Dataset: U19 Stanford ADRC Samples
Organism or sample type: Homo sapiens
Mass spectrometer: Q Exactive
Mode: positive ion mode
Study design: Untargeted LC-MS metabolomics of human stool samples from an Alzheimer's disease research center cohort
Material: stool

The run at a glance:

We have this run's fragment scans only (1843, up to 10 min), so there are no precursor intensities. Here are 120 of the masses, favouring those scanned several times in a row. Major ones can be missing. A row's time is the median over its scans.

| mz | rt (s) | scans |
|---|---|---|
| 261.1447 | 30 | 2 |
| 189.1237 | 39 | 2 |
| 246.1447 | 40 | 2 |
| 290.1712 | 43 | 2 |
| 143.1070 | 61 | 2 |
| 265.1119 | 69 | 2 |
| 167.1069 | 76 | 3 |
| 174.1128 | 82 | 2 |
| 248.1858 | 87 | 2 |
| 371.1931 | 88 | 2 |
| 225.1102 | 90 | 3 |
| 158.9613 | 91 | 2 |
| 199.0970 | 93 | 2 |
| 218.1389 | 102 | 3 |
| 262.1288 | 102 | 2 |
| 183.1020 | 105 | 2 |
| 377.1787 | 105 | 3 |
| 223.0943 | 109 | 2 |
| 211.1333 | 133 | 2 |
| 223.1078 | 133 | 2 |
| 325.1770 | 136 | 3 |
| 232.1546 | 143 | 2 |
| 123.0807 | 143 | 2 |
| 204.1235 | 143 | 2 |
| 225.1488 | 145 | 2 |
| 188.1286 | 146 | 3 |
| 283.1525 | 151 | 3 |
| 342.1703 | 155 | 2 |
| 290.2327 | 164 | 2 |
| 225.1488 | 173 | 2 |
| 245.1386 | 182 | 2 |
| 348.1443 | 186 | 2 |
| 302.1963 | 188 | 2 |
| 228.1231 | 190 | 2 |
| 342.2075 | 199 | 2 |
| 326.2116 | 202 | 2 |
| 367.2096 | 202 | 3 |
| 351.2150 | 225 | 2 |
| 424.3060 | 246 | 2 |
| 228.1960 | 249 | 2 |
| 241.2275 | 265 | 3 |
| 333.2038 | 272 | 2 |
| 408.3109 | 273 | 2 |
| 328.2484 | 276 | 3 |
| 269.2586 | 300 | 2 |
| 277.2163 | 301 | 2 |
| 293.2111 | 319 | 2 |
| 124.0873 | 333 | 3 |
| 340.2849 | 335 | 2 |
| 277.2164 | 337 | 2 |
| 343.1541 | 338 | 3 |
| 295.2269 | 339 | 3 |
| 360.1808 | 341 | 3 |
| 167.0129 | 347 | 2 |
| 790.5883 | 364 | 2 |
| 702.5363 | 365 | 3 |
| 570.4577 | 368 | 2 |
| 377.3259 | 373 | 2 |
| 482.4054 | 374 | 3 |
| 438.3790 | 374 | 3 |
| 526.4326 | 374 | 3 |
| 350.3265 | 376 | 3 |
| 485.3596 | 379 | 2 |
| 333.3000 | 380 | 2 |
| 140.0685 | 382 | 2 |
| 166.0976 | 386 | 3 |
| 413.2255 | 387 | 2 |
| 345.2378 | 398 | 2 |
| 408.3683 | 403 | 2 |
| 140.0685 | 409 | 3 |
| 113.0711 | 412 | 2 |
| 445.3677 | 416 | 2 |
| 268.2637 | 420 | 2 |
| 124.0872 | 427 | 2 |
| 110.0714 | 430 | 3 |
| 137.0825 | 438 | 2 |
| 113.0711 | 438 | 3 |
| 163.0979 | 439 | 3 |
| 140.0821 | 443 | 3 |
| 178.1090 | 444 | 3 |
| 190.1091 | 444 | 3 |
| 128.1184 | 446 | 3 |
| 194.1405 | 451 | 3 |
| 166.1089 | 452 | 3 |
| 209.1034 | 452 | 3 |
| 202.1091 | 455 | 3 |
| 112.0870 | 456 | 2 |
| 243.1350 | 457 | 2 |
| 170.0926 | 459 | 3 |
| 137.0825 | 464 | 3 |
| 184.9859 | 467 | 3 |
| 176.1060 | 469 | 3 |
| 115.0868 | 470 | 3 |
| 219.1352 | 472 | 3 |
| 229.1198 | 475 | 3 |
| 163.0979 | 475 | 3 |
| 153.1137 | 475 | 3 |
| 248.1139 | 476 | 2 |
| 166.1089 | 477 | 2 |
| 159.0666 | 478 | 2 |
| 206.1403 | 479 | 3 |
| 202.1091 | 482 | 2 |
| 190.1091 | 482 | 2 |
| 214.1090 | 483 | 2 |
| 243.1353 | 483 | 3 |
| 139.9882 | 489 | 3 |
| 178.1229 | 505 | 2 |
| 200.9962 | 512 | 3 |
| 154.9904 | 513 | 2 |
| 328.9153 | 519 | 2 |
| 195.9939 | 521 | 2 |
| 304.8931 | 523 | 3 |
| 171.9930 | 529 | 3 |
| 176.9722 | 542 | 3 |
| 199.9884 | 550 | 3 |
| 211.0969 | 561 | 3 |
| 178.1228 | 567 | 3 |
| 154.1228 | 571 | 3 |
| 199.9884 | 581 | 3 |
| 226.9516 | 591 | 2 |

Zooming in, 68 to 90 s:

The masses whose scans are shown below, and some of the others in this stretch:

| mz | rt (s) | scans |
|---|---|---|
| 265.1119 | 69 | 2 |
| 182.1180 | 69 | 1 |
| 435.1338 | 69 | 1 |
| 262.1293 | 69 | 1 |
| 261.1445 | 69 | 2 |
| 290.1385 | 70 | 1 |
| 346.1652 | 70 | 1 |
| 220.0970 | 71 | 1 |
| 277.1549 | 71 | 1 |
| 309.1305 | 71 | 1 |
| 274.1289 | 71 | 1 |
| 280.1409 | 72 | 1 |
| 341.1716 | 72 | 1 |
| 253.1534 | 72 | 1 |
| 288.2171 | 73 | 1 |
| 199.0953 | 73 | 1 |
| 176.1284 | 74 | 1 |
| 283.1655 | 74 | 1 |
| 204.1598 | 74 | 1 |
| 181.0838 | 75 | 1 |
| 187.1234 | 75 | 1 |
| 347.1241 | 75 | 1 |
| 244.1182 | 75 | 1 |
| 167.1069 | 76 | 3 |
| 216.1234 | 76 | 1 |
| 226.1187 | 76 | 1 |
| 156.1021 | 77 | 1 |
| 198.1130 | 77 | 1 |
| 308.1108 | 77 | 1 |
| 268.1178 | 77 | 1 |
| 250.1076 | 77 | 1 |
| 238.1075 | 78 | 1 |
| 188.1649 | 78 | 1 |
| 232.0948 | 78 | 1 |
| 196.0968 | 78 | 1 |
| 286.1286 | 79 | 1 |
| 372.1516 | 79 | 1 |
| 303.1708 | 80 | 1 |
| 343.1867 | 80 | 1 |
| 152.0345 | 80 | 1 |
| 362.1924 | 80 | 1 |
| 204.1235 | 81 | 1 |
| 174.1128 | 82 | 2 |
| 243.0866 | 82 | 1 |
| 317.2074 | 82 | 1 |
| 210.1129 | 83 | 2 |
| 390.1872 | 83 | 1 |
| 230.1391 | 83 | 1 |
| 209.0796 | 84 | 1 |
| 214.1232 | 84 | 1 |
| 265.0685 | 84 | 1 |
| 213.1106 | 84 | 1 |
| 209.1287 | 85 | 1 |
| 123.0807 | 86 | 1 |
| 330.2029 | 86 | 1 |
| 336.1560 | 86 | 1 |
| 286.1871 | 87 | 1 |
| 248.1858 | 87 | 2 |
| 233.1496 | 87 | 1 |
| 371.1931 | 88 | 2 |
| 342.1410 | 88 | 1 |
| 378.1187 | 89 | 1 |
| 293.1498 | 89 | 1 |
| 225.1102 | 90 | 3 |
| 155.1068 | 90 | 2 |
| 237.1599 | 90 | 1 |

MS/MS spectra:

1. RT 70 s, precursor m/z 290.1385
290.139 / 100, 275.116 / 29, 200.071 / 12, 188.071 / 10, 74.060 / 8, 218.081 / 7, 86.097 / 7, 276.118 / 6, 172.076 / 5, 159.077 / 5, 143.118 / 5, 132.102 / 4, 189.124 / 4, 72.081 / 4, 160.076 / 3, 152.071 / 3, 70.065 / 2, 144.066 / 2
Ion C16H20NO4+, likely [M+H]+ of C16H19NO4; structure open. A better scan would help confirm this.
Assigned peaks:
290.139 C16H20NO4+ (precursor)
275.116 C15H17NO4+•
218.081 C12H12NO3+ loss of C4H8O
200.071 C12H10NO2+ loss of C4H10O2
188.071 C11H10NO2+
172.076 C11H10NO+
160.076 C10H10NO+
152.071 C8H10NO2+
144.066 C6H10NO3+
132.102 C6H14NO2+
86.097 C5H12N+
74.060 C3H8NO+
72.081 C4H10N+
70.065 C4H8N+

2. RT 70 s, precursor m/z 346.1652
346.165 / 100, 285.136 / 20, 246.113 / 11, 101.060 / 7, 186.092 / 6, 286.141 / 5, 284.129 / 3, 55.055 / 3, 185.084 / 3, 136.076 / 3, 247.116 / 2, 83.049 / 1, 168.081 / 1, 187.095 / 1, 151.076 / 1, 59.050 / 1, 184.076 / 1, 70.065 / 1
Ion formula probably C19H24NO5+. A better scan would help confirm this.
Assigned peaks:
346.165 C19H24NO5+ (precursor)
285.136 C17H19NO3+•
284.129 C17H18NO3+ loss of C2H6O2
246.113 C14H16NO3+
186.092 C12H12NO+
185.084 C12H11NO+•
168.081 C12H10N+
136.076 C8H10NO+
101.060 C5H9O2+
83.049 C5H7O+
55.055 C4H7+

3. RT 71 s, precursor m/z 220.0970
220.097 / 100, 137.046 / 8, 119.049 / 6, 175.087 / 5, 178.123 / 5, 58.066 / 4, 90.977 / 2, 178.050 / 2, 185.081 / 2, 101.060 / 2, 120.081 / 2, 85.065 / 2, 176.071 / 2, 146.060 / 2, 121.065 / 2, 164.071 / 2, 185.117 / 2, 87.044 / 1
Ion formula probably C12H14NO3+. A better scan would help confirm this.
Assigned peaks:
220.097 C12H14NO3+ (precursor)
178.050 C9H8NO3+ loss of C3H6
176.071 C10H10NO2+ loss of C2H4O
164.071 C9H10NO2+ loss of C3H4O
146.060 C9H8NO+ loss of C3H6O2
121.065 C8H9O+ loss of C4H5NO2
120.081 C8H10N+
119.049 C8H7O+
101.060 C5H9O2+
87.044 C4H7O2+
85.065 C5H9O+
58.066 C3H8N+

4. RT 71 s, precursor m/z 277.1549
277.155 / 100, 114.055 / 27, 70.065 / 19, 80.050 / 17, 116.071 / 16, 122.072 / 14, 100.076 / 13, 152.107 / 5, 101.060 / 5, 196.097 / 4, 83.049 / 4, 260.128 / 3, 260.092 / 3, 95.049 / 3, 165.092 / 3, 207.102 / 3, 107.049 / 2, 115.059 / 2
Ion C15H21N2O3+, likely [M+H]+ of C15H20N2O3; structure open.
Assigned peaks:
277.155 C15H21N2O3+ (precursor)
260.128 C15H18NO3+ loss of NH3
207.102 C12H15O3+ loss of C3H6N2
196.097 C10H14NO3+ loss of C5H7N
165.092 C10H13O2+
152.107 C9H14NO+
116.071 C5H10NO2+
114.055 C5H8NO2+
107.049 C7H7O+
101.060 C5H9O2+
100.076 C5H10NO+
95.049 C6H7O+
83.049 C5H7O+
80.050 C5H6N+
70.065 C4H8N+

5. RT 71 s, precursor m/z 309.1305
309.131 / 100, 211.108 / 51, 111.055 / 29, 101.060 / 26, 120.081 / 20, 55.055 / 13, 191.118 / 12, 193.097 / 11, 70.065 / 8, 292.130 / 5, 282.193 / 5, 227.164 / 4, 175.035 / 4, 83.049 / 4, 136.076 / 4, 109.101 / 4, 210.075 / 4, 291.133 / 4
Fragments with one fitting formula: 120.081 C8H10N+, 111.055 C5H7N2O+, 109.101 C8H13+, 101.060 C5H9O2+, 83.049 C5H7O+, 70.065 C4H8N+, 55.055 C4H7+. Often a marker: 120.081 (phenylalanine immonium); isomers are possible. Candidate ion formulas, none certain: C12H17N6O4+ 0.41. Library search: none.

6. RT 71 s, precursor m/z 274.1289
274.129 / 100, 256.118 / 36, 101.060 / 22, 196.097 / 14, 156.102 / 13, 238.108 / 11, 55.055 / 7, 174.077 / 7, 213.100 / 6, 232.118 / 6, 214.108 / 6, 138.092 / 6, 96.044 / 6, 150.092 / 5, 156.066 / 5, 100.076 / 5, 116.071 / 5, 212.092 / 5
Composition C12H20NO6+; not identified further.
Assigned peaks:
274.129 C12H20NO6+ (precursor)
256.118 C12H18NO5+ loss of H2O
238.108 C12H16NO4+ loss of 2 H2O
232.118 C10H18NO5+ loss of C2H2O
214.108 C10H16NO4+ loss of C2H4O2
213.100 C10H15NO4+•
212.092 C10H14NO4+ loss of C2H6O2
196.097 C10H14NO3+ loss of C2H6O3
174.077 C7H12NO4+
156.102 C8H14NO2+
156.066 C7H10NO3+
150.092 C9H12NO+
138.092 C8H12NO+
116.071 C5H10NO2+
101.060 C5H9O2+
100.076 C5H10NO+
96.044 C5H6NO+
55.055 C4H7+

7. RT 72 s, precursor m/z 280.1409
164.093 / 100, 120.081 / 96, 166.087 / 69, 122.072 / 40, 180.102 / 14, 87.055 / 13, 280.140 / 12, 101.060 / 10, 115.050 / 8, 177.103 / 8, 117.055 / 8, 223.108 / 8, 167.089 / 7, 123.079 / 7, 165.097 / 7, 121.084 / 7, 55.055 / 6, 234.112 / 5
Candidate ion formulas, none certain: C12H18N5O3+ 0.51. The first would be C12H17N5O3 as [M+H]+. If C12H18N5O3+: peaks explained: 223.108 C11H15N2O3+, 180.102 C10H14NO2+, 177.103 C10H13N2O+, 166.087 C9H12NO2+, 164.093 C7H10N5+, 122.072 C6H8N3+, 120.081 C8H10N+, 117.055 C5H9O3+, 115.050 C4H7N2O2+, 101.060 C5H9O2+, 87.055 C3H7N2O+, 55.055 C4H7+. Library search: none.

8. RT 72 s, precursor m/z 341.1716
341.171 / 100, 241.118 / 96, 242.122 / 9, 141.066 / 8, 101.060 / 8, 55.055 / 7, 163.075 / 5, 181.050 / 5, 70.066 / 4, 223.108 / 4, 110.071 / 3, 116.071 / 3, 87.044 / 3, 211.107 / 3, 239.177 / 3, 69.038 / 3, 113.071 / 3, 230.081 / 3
Fragments with one fitting formula: 141.066 C6H9N2O2+, 101.060 C5H9O2+, 55.055 C4H7+. Formula: undetermined. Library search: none.

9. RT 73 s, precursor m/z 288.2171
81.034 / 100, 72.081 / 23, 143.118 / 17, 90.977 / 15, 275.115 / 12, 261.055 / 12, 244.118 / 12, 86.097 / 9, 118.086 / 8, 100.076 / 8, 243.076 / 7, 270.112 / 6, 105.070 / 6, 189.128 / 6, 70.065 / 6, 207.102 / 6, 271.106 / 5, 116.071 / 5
Ion formula probably C15H30NO4+.
Assigned peaks:
189.128 C13H17O+
118.086 C5H12NO2+
116.071 C5H10NO2+
105.070 C8H9+
100.076 C5H10NO+
86.097 C5H12N+
81.034 C5H5O+
72.081 C4H10N+
70.065 C4H8N+

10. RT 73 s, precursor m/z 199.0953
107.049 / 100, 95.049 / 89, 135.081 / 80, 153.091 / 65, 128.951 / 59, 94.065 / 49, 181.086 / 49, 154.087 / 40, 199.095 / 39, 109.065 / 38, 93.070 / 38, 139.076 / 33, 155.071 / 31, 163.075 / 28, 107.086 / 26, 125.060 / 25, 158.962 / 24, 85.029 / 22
Precursor loses 2 H2O to 163.075, CH2O2 to 153.091. Fragments with one fitting formula: 155.071 C8H11O3+, 154.087 C8H12NO2+, 139.076 C8H11O2+, 135.081 C9H11O+, 125.060 C7H9O2+, 109.065 C7H9O+, 107.086 C8H11+, 107.049 C7H7O+, 95.049 C6H7O+, 94.065 C6H8N+, 93.070 C7H9+, 85.029 C4H5O2+. Formula: undetermined. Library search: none.

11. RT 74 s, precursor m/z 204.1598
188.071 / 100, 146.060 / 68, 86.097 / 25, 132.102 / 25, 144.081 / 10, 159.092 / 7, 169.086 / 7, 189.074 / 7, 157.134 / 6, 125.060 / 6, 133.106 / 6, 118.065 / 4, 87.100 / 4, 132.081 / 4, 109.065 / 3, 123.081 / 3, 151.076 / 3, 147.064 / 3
Ion formula probably C10H22NO3+. The call may need more than this one scan. Some main peaks are unassigned, so the spectrum may be mixed.

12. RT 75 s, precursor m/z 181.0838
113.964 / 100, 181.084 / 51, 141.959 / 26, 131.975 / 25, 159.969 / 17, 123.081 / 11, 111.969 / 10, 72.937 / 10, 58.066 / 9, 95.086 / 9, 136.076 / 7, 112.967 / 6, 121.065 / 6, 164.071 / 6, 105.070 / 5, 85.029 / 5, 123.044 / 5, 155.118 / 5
Composition C8H14NaO3+; not identified further. This ion alone may not settle the call. Some main peaks are unassigned, so the spectrum may be mixed.

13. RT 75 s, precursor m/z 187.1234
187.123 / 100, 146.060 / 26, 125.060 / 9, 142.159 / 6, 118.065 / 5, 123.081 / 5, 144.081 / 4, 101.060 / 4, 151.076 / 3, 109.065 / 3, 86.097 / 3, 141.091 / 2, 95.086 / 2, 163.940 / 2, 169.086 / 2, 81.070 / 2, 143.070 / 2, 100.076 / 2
Ion formula probably C12H15N2+.

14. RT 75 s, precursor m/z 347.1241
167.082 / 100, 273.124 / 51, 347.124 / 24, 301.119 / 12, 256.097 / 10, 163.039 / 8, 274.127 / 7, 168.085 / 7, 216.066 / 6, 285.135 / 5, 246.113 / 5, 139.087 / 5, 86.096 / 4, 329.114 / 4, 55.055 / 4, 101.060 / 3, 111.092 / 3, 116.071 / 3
Ion C17H19N2O6+, likely [M+H]+ of C17H18N2O6; structure open.
Assigned peaks:
347.124 C17H19N2O6+ (precursor)
301.119 C16H17N2O4+ loss of CH2O2
273.124 C15H17N2O3+ loss of C2H2O3
256.097 C15H14NO3+ loss of C2H5NO3
246.113 C14H16NO3+
216.066 C12H10NO3+
167.082 C8H11N2O2+
163.039 C9H7O3+
139.087 C7H11N2O+
86.096 C5H12N+

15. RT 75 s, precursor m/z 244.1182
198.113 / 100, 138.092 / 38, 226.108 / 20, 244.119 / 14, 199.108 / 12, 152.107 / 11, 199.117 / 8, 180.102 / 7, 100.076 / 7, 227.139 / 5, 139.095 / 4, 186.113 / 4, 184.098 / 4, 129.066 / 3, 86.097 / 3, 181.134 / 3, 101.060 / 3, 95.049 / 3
Composition C11H18NO5+; not identified further. Likely class: Carboxylic acids and derivatives.
Assigned peaks:
244.119 C11H18NO5+ (precursor)
226.108 C11H16NO4+ loss of H2O
198.113 C10H16NO3+ loss of CH2O2
180.102 C10H14NO2+ loss of CH2O2 + H2O
152.107 C9H14NO+ loss of C2H4O4
138.092 C8H12NO+
100.076 C5H10NO+

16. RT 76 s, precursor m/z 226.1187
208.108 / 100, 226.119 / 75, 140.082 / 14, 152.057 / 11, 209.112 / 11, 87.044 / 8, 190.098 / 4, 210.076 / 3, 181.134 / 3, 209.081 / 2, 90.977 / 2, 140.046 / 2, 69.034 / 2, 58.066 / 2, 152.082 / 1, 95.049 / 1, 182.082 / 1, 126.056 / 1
Ion C10H16N3O3+, likely [M+H]+ of C10H15N3O3; structure open.
Chance of each structure for C10H15N3O3 [M+H]+:
O=C(O)CCCn1nc2n(c1=O)CCCC2 (0.07)
4-[(4-methoxy-6-methylpyrimidin-2-yl)amino]butanoic acid, COc1cc(C)nc(NCCCC(=O)O)n1 (0.07)
not listed (0.86)
Assigned peaks:
226.119 C10H16N3O3+ (precursor)
208.108 C10H14N3O2+ loss of H2O
190.098 C10H12N3O+ loss of 2 H2O
140.082 C6H10N3O+ loss of C4H6O2
87.044 C4H7O2+

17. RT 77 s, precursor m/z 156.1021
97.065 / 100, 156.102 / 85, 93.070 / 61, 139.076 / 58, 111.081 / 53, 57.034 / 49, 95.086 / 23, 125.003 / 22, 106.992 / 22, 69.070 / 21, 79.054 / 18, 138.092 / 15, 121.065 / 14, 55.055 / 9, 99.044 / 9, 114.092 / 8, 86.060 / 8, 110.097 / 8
Composition C8H14NO2+; not identified further.
Assigned peaks:
156.102 C8H14NO2+ (precursor)
139.076 C8H11O2+ loss of NH3
138.092 C8H12NO+ loss of H2O
121.065 C8H9O+ loss of H2O + NH3
114.092 C6H12NO+ loss of C2H2O
111.081 C7H11O+ loss of CH3NO
110.097 C7H12N+ loss of CH2O2
99.044 C5H7O2+ loss of C3H7N
97.065 C6H9O+ loss of C2H5NO
95.086 C7H11+ loss of CH3NO2
93.070 C7H9+ loss of CH5NO2
86.060 C4H8NO+ loss of C4H6O
79.054 C6H7+ loss of C2H7NO2
69.070 C5H9+ loss of C3H5NO2
57.034 C3H5O+ loss of C5H9NO
55.055 C4H7+

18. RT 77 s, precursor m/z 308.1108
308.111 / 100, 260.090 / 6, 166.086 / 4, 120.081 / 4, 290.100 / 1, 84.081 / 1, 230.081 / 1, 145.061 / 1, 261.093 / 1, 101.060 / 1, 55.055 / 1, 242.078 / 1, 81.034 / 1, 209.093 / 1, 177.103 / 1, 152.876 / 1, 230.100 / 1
Ion formula probably C13H19NNaO6+.
Assigned peaks:
308.111 C13H19NNaO6+ (precursor)
290.100 C13H17NNaO5+ loss of H2O
260.090 C12H15NNaO4+ loss of CH4O2
230.081 C13H12NO3+
166.086 C9H12NO2+
120.081 C8H10N+
101.060 C5H9O2+
84.081 C5H10N+
81.034 C5H5O+
55.055 C4H7+

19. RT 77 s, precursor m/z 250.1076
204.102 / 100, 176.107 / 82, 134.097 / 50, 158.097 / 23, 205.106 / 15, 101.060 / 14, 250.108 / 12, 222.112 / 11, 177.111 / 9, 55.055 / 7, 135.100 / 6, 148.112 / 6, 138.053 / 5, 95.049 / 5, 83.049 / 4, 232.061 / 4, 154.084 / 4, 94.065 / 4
Composition C13H16NO4+; not identified further.
Assigned peaks:
250.108 C13H16NO4+ (precursor)
222.112 C12H16NO3+ loss of CO
204.102 C12H14NO2+ loss of CH2O2
176.107 C11H14NO+ loss of C2H2O3
158.097 C11H12N+ loss of C2H4O4
148.112 C10H14N+
134.097 C9H12N+
101.060 C5H9O2+
95.049 C6H7O+
83.049 C5H7O+
55.055 C4H7+

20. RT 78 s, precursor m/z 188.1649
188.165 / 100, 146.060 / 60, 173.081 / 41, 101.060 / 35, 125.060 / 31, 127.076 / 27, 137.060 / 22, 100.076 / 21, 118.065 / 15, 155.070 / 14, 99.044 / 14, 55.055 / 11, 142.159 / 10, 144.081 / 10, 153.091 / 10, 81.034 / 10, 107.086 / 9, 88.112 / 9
Ion C10H22NO2+, likely [M+H]+ of C10H21NO2; structure open.

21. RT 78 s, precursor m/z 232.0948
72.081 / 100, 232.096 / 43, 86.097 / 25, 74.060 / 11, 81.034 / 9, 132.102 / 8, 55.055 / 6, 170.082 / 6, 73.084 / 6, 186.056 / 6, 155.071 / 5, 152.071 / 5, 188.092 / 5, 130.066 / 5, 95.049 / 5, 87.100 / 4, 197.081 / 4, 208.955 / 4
Ion C11H15NNaO3+, likely [M+Na]+ of C11H15NO3; structure open. A better scan would help confirm this.
Assigned peaks:
232.096 C11H15NNaO3+ (precursor)
170.082 C8H12NO3+ loss of C3H3Na
155.071 C8H11O3+ loss of C3H4NNa
152.071 C8H10NO2+ loss of C3H5NaO
130.066 C9H8N+
95.049 C6H7O+
86.097 C5H12N+
81.034 C5H5O+
74.060 C3H8NO+
72.081 C4H10N+
55.055 C4H7+

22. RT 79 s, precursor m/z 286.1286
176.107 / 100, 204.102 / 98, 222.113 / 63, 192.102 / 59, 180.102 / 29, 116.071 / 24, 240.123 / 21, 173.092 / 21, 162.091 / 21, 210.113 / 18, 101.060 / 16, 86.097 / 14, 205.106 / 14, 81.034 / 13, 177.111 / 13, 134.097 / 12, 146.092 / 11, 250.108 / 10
Ion C13H20NO6+, likely [M+H]+ of C13H19NO6; structure open.
Assigned peaks:
250.108 C13H16NO4+ loss of 2 H2O
240.123 C12H18NO4+ loss of CH2O2
222.113 C12H16NO3+ loss of CH2O2 + H2O
210.113 C11H16NO3+ loss of C2H4O3
204.102 C12H14NO2+
192.102 C11H14NO2+ loss of C2H6O4
180.102 C10H14NO2+
176.107 C11H14NO+
162.091 C10H12NO+
134.097 C9H12N+
116.071 C5H10NO2+
101.060 C5H9O2+
86.097 C5H12N+
81.034 C5H5O+

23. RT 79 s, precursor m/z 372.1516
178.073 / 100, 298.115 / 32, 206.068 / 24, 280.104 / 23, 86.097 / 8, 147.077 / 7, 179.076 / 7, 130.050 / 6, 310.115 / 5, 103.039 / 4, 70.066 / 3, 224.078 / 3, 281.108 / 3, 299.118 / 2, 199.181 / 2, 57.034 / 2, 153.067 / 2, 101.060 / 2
Fragments with one fitting formula: 147.077 C5H11N2O3+, 130.050 C5H8NO3+, 86.097 C5H12N+. Candidate ion formulas, none certain: C14H22N5O7+ 0.32. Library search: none.

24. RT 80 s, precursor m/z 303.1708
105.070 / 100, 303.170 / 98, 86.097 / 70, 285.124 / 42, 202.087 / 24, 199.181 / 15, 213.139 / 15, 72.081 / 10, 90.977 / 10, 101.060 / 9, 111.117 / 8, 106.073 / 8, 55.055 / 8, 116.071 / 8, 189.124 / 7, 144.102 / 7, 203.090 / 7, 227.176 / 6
Fragments with one fitting formula: 144.102 C7H14NO2+, 116.071 C5H10NO2+, 111.117 C8H15+, 105.070 C8H9+, 101.060 C5H9O2+, 86.097 C5H12N+, 72.081 C4H10N+, 55.055 C4H7+. Often a marker: 86.097 (leucine or isoleucine immonium); isomers are possible. Formula: undetermined. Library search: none.

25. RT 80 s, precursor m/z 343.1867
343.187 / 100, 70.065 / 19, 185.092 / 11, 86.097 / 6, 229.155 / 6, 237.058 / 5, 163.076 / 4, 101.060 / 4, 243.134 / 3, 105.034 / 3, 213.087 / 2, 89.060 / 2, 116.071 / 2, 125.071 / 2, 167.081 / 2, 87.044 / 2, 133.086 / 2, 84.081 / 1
Ion formula probably C16H27N2O6+.
Assigned peaks:
343.187 C16H27N2O6+ (precursor)
243.134 C11H19N2O4+
229.155 C11H21N2O3+
213.087 C9H13N2O4+
185.092 C8H13N2O3+
167.081 C8H11N2O2+
163.076 C10H11O2+
133.086 C6H13O3+
125.071 C6H9N2O+
116.071 C5H10NO2+
105.034 C7H5O+
101.060 C5H9O2+
89.060 C4H9O2+
87.044 C4H7O2+
86.097 C5H12N+
84.081 C5H10N+
70.065 C4H8N+

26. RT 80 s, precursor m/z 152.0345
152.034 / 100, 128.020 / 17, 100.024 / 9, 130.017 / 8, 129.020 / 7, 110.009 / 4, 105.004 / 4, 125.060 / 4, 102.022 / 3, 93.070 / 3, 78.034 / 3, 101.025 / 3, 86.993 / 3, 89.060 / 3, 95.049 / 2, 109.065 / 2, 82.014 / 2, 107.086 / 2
Precursor loses C2H2O3 to 78.034. Fragments with one fitting formula: 89.060 C4H9O2+, 78.034 C5H4N+. Often a marker: 89.060 (polyethylene glycol unit); isomers are possible. Formula: undetermined. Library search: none.

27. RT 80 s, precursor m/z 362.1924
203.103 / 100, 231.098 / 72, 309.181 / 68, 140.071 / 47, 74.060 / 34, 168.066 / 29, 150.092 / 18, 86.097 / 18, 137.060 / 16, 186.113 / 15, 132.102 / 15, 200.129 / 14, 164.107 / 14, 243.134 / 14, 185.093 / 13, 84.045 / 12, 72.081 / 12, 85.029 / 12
Ion C15H28N3O7+, likely [M+H]+ of C15H27N3O7; structure open.
Chance of each structure for C15H27N3O7 [M+H]+:
Thr-Glu-Leu, CC(C)CC(NC(=O)C(CCC(=O)O)NC(=O)C(N)C(C)O)C(=O)O (0.06)
Thr-Glu-Ile, CCC(C)C(NC(=O)C(CCC(=O)O)NC(=O)C(N)C(C)O)C(=O)O (0.05)
not listed (0.89)
Assigned peaks:
243.134 C11H19N2O4+
231.098 C9H15N2O5+
203.103 C8H15N2O4+
200.129 C10H18NO3+
186.113 C9H16NO3+
185.093 C8H13N2O3+
168.066 C8H10NO3+
164.107 C10H14NO+
150.092 C9H12NO+
140.071 C7H10NO2+
137.060 C8H9O2+
132.102 C6H14NO2+
86.097 C5H12N+
85.029 C4H5O2+
84.045 C4H6NO+
74.060 C3H8NO+
72.081 C4H10N+

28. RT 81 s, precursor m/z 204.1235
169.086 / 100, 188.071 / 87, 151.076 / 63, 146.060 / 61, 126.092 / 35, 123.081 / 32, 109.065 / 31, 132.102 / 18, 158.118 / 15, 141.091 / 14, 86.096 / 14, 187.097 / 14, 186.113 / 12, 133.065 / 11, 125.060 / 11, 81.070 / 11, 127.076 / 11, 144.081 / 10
Composition C9H18NO4+; not identified further.
Assigned peaks:
187.097 C9H15O4+ loss of NH3
186.113 C9H16NO3+ loss of H2O
169.086 C9H13O3+ loss of H2O + NH3
158.118 C8H16NO2+ loss of CH2O2
151.076 C9H11O2+ loss of 2 H2O + NH3
141.091 C8H13O2+ loss of CH5NO2
133.065 C9H9O+
127.076 C7H11O2+ loss of C2H7NO2
125.060 C7H9O2+
123.081 C8H11O+
109.065 C7H9O+
81.070 C6H9+

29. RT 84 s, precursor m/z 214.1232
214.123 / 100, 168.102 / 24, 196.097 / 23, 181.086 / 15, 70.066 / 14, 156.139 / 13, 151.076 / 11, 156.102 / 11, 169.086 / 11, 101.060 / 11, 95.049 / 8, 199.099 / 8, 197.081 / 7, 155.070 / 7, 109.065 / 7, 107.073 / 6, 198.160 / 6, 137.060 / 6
Fragments with one fitting formula: 109.065 C7H9O+, 95.049 C6H7O+, 70.066 C4H8N+. Often a marker: 70.066 (proline immonium); isomers are possible. Formula: undetermined. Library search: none.

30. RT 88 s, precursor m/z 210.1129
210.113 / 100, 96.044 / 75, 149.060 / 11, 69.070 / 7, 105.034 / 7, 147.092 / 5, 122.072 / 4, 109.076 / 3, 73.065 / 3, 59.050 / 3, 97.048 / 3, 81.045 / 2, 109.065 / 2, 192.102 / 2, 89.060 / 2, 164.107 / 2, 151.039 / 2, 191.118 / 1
Composition C11H16NO3+; not identified further.
Chance of each structure for C11H15NO3 [M+H]+:
N,N-bis(2-hydroxyethyl)benzamide, O=C(c1ccccc1)N(CCO)CCO (0.21)
not listed (0.79)
Assigned peaks:
210.113 C11H16NO3+ (precursor)
149.060 C9H9O2+ loss of C2H7NO
105.034 C7H5O+
96.044 C5H6NO+
73.065 C4H9O+
69.070 C5H9+
59.050 C3H7O+

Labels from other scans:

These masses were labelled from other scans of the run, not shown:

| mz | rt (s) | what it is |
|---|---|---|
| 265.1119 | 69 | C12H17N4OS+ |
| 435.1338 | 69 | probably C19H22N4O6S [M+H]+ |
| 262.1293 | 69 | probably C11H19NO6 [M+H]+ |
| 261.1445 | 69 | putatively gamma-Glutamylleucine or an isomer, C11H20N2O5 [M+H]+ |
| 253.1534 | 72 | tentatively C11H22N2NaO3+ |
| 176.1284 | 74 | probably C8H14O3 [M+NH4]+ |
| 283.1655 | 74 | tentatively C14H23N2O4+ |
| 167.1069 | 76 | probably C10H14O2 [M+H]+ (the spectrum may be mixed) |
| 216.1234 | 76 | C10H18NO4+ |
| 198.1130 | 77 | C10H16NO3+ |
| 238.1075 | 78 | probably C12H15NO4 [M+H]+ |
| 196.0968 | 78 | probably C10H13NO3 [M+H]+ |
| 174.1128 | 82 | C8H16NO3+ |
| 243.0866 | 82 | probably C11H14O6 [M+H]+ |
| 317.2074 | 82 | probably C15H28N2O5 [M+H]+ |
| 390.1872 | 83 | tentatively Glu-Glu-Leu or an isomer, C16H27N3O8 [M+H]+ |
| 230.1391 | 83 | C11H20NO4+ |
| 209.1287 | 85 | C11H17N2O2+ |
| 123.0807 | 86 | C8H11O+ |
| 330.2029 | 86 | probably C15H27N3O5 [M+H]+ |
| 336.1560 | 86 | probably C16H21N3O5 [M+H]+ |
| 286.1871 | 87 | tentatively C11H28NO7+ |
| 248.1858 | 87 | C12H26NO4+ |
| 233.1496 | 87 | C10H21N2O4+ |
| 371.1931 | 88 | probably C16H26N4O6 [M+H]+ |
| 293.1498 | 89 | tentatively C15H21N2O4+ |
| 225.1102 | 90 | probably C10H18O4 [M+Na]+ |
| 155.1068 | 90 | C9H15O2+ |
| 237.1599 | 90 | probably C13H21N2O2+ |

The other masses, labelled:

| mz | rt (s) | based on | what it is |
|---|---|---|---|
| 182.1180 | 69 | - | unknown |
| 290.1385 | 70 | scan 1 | probably C16H19NO4 [M+H]+ |
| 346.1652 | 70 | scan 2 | tentatively C19H24NO5+ |
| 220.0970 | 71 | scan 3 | tentatively C12H14NO3+ |
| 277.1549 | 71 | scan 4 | probably C15H20N2O3 [M+H]+ |
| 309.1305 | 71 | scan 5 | unknown |
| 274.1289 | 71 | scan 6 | C12H20NO6+ |
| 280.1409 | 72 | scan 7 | unknown |
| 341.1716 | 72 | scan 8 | unknown |
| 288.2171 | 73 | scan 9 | tentatively C15H30NO4+ |
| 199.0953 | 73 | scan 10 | unknown |
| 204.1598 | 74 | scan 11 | tentatively C10H22NO3+ (the spectrum may be mixed) |
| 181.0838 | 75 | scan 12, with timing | probably [M+Na]+ of the molecule that gives 176.1284 (C8H14O3) |
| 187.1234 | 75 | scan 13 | tentatively C12H15N2+ |
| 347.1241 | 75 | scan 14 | probably C17H18N2O6 [M+H]+ |
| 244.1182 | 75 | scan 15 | C11H18NO5+ |
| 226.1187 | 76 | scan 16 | probably C10H15N3O3 [M+H]+ |
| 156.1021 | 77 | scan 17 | C8H14NO2+ |
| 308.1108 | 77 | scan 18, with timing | probably [M+Na]+ of the molecule that gives 286.1286 (C13H19NO6) |
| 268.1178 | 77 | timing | probably [M+H-H2O]+ of the molecule that gives 286.1286 (C13H19NO6) |
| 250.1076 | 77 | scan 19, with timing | probably [M+H-2H2O]+ of the molecule that gives 286.1286 (C13H19NO6) |
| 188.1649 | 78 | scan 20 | probably C10H21NO2 [M+H]+ |
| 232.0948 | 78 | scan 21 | probably C11H15NO3 [M+Na]+ |
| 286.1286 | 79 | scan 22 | probably C13H19NO6 [M+H]+ |
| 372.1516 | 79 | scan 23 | unknown |
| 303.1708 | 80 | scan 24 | unknown |
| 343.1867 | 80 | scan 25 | tentatively C16H27N2O6+ |
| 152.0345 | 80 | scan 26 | unknown |
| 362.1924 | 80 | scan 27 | probably C15H27N3O7 [M+H]+ |
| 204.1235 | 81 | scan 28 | C9H18NO4+ |
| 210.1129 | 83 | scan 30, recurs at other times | C11H16NO3+ (perhaps background, or a peak's tail) |
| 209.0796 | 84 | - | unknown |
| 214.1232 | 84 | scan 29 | unknown |
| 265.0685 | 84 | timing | probably [M+Na]+ of the molecule that gives 243.0866 (C11H14O6) |
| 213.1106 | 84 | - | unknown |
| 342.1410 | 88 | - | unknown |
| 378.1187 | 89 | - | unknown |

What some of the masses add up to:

- At 74 s, 2 masses probably come from one molecule, C8H14O3: 176.1284 [M+NH4]+ and 181.0838 [M+Na]+.
- At 79 s, 4 masses probably come from one molecule, C13H19NO6: 286.1286 [M+H]+, 308.1108 [M+Na]+, 268.1178 [M+H-H2O]+ and 250.1076 [M+H-2H2O]+.
- At 82 s, 2 masses probably come from one molecule, C11H14O6: 243.0866 [M+H]+ and 265.0685 [M+Na]+.